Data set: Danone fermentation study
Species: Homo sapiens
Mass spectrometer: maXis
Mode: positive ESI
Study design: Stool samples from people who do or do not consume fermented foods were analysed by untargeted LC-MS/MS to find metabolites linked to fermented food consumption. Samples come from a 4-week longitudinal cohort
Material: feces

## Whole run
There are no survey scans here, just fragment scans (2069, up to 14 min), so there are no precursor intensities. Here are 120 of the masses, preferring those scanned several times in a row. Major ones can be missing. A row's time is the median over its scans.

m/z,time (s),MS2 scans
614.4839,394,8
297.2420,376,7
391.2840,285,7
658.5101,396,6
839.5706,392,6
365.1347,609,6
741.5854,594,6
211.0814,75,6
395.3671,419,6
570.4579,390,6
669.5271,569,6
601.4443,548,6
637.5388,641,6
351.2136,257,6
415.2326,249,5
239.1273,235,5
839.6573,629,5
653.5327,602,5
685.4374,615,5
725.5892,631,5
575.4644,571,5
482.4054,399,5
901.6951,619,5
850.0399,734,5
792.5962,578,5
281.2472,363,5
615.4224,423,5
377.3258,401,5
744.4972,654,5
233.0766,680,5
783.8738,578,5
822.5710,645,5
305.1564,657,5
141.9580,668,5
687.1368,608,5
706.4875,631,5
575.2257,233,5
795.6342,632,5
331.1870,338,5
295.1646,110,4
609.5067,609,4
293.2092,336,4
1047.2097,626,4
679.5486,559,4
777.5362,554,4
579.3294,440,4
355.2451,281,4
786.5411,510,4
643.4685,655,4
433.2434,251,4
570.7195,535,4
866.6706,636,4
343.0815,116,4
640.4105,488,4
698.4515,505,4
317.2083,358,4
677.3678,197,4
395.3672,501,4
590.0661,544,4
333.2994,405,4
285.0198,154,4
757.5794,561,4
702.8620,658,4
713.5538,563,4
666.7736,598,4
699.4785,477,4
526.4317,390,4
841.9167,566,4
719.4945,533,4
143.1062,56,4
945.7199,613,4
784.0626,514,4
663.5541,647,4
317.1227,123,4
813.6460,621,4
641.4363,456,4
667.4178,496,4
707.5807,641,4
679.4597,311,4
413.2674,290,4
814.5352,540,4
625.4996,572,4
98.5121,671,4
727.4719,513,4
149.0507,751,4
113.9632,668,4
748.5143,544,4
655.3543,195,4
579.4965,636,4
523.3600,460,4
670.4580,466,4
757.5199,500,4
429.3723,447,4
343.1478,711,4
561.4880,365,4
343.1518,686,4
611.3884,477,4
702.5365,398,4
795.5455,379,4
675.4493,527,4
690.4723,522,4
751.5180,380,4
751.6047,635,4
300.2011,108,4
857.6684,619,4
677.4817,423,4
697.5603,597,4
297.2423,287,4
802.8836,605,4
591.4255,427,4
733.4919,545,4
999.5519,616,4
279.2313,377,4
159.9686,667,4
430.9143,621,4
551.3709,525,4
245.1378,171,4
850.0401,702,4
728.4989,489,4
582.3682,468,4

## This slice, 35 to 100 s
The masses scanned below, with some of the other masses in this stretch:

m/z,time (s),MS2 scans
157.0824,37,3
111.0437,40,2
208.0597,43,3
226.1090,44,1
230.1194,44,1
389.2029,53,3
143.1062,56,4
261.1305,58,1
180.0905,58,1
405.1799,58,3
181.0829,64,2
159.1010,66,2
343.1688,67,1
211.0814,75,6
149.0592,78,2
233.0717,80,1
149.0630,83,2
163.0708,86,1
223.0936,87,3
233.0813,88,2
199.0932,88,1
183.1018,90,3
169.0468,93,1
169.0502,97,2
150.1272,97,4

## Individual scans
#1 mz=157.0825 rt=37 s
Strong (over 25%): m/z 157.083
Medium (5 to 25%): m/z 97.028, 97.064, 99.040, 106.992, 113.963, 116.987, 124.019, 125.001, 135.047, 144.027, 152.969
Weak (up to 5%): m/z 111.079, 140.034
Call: Tentative composition C6H14NaO3+. This spectrum alone may not be enough to confirm it.

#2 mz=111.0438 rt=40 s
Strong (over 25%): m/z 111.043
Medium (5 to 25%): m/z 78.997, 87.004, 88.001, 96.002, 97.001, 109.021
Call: Tentative composition C6H7O2+.

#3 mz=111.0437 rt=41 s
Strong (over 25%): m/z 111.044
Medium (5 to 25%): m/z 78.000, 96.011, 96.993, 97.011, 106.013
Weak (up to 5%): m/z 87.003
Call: Tentative composition C6H7O2+. This scan alone may not settle the call.

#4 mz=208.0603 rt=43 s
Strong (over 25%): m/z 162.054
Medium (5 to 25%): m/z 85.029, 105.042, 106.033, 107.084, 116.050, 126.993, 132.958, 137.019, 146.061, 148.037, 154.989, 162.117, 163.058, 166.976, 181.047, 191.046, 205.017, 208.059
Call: Ion C10H10NO4+, likely [M+H]+ of C10H9NO4; structure open.
Peak formulas, by exact mass:
208.059: precursor
162.054: C9H8NO2+ (CH2O2 lost)
146.061: C9H8NO+ (CH2O3 lost)
116.050: C8H6N+ (C2H4O4 lost)
85.029: C4H5O2+

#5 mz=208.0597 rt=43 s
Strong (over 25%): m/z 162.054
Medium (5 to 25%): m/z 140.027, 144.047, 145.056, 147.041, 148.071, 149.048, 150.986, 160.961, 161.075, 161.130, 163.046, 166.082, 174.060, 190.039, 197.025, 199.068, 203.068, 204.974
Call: Composition C10H10NO4+; not identified further. This scan alone may not settle the call.

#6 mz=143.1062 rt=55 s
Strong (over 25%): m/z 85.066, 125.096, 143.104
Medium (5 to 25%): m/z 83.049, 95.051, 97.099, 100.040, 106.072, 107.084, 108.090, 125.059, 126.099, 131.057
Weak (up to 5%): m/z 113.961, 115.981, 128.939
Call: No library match. No confident formula. Neutral losses: H2O to 125.096, 2 H2O to 107.084.

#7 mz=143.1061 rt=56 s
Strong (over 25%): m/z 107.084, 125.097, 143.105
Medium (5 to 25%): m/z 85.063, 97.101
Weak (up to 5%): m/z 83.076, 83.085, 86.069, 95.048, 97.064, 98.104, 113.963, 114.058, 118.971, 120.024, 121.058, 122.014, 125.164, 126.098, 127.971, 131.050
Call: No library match. Formula candidates: C8H15O2+ 0.92. If right, neutral C8H14O2, [M+H]+. Under C8H15O2+: fragments: 125.097 C8H13O+, 107.084 C8H11+, 97.101 C7H13+, 83.085 C6H11+. Neutral losses: H2O to 125.097, 2 H2O to 107.084, CH2O2 to 97.101.

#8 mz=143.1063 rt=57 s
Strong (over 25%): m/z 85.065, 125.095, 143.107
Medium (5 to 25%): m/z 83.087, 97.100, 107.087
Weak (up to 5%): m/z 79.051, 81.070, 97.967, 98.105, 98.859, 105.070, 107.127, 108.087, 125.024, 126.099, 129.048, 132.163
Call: Ion C8H15O2+, likely [M+H]+ of C8H14O2; structure open. This scan alone may not settle the call.
Peak formulas, by exact mass:
143.107: precursor
125.095: C8H13O+ (H2O lost)
97.100: C7H13+ (CH2O2 lost)
85.065: C5H9O+ (C3H6O lost)
81.070: C6H9+ (C2H6O2 lost)

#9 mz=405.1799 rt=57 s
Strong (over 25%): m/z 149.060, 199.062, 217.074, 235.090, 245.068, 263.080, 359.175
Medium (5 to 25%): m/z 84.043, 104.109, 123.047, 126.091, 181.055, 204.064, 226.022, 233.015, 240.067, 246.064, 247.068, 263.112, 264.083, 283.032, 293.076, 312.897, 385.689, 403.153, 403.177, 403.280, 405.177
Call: Tentative composition C24H25N2O4+. This scan alone may not settle the call.
Peak formulas, by exact mass:
405.177: precursor
359.175: C23H23N2O2+ (CH2O2 lost)
263.080: C16H11N2O2+
246.064: C12H10N2O4+•
245.068: C13H11NO4+•
199.062: C12H9NO2+•
149.060: C9H9O2+
126.091: C7H12NO+

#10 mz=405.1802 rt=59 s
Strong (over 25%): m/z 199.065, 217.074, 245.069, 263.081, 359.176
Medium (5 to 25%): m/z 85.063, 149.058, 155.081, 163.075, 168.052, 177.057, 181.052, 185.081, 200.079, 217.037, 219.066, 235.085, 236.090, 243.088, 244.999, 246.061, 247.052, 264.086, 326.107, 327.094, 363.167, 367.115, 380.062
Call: Tentative composition C24H25N2O4+. This scan alone may not settle the call.
Peak formulas, by exact mass:
359.176: C23H23N2O2+ (CH2O2 lost)
263.081: C16H11N2O2+
245.069: C13H11NO4+•
235.085: C15H11N2O+
219.066: C12H11O4+
185.081: C9H13O4+
181.052: C12H7NO+•
168.052: C7H8N2O3+•
163.075: C10H11O2+
155.081: C7H11N2O2+

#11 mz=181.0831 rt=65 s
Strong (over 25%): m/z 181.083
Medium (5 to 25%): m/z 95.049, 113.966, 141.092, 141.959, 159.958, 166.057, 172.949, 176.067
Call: Composition C8H14NaO3+; not identified further. Another ion of the same compound would help confirm this.

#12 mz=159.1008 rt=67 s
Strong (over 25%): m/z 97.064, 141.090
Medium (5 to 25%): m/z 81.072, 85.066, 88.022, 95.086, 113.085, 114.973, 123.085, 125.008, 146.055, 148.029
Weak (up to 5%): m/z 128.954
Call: Composition C8H15O3+; not identified further. This scan alone may not settle the call.

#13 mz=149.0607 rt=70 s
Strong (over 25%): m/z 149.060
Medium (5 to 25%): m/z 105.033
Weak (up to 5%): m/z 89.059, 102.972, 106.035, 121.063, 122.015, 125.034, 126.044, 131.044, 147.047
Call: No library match. No confident formula. By mass alone: 89.059 C4H9O2+.

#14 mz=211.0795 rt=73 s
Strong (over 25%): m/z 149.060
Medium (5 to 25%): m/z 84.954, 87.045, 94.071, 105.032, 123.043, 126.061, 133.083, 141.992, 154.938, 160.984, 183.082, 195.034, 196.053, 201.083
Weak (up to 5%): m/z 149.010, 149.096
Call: Ion C11H15O2S+, likely [M]+ of C11H15O2S; structure open. This scan alone may not settle the call.
Peak formulas, by exact mass:
149.096: C10H13O+ (CH2OS lost)
149.060: C9H9O2+ (C2H6S lost)
123.043: C7H7O2+ (C4H8S lost)
87.045: C4H7O2+
Possible structures for C11H15O2S [M]+ (probability):
C[S+](C)CCOC(=O)c1ccccc1 (in silico): 18%
something else: 82%

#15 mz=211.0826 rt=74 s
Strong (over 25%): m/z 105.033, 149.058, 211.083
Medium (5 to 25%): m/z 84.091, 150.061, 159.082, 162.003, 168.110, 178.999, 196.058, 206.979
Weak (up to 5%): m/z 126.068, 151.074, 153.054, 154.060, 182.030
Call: Tentative composition C8H11N4O3+. This spectrum alone may not be enough to confirm it.
Peak formulas, by exact mass:
211.083: precursor
149.058: C7H7N3O+•
Possible structures for C8H10N4O3 [M+H]+ (probability):
1,3,7-trimethyluric acid, Cn1c(=O)c2c(nc(O)n2C)n(C)c1=O: 30%
1,7,9-trimethyl-3H-purine-2,6,8-trione, Cn1c(=O)[nH]c2c(c1=O)n(C)c(=O)n2C: 9%
1,3,9-trimethyluric acid, Cn1c(=O)c2[nH]c(=O)n(C)c2n(C)c1=O: 7%
something else: 54%

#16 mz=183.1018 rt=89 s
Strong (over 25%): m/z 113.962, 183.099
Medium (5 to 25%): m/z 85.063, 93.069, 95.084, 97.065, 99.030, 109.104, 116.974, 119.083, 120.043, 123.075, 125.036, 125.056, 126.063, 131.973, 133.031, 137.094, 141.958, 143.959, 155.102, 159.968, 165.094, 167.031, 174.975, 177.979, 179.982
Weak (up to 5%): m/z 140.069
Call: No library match. No confident formula. By mass alone: 97.065 C6H9O+.

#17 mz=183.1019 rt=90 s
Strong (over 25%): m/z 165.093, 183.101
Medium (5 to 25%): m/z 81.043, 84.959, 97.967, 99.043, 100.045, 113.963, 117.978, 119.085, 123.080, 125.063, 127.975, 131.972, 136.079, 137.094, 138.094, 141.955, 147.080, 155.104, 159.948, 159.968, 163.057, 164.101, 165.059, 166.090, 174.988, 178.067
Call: Tentative composition C10H15O3+.

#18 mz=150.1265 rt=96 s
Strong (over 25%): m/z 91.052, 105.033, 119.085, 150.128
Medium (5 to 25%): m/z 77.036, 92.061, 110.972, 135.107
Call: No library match. No confident formula. Neutral losses: CH5N to 119.085. By mass alone: 119.085 C9H11+.

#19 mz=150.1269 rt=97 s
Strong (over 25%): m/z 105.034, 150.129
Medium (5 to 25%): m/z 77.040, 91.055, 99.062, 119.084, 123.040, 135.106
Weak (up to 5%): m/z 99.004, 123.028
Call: Composition C10H16N+; not identified further. This scan alone may not settle the call.

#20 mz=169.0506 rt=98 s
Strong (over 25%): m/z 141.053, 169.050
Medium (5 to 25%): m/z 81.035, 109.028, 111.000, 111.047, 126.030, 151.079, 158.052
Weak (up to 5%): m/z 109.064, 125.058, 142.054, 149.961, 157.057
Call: Ion C8H9O4+, likely [M+H]+ of C8H8O4; structure open. This scan alone may not settle the call.
Peak formulas, by exact mass:
169.050: precursor
141.053: C7H9O3+ (CO lost)
126.030: C6H6O3+•
109.028: C6H5O2+ (C2H4O2 lost)
Possible structures for C8H8O4 [M+H]+ (probability):
2,6-Dimethoxyquinone, COC1=CC(=O)C=C(OC)C1=O: 27%
(2-hydroxy-4-methoxyphenyl) formate, COc1ccc(OC=O)c(O)c1: 4%
(4-hydroxy-3-methoxyphenyl) formate, COc1cc(OC=O)ccc1O: 4%
(3-hydroxy-4-methoxyphenyl) formate, COc1ccc(OC=O)cc1O: 3%
3-methoxy-6-methylcyclohex-5-ene-1,2,4-trione, COC1C(=O)C=C(C)C(=O)C1=O: 3%
something else: 59%

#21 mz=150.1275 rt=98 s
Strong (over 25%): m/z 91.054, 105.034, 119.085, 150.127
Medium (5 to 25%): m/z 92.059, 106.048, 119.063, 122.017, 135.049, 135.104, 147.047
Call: Composition C10H16N+; not identified further.

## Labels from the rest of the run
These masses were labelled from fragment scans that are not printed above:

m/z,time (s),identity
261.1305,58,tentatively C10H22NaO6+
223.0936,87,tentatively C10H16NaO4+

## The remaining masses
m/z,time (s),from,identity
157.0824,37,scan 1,tentatively C6H14NaO3+
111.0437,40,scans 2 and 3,tentatively C6H7O2+
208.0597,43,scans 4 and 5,probably C10H9NO4 [M+H]+
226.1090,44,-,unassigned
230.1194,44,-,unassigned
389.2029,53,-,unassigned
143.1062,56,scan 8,probably C8H14O2 [M+H]+
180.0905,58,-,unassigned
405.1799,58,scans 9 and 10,tentatively C24H25N2O4+
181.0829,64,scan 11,probably C8H14NaO3+
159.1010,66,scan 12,probably C8H15O3+
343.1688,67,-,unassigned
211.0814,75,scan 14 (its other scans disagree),probably C11H15O2S [M]+
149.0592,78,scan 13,unassigned
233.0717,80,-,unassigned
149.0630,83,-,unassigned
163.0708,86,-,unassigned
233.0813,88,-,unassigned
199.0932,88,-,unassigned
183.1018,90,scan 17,tentatively C10H15O3+
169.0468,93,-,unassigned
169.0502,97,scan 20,probably C8H8O4 [M+H]+
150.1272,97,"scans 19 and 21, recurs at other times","probably C10H16N+ (perhaps background, or a peak's tail)"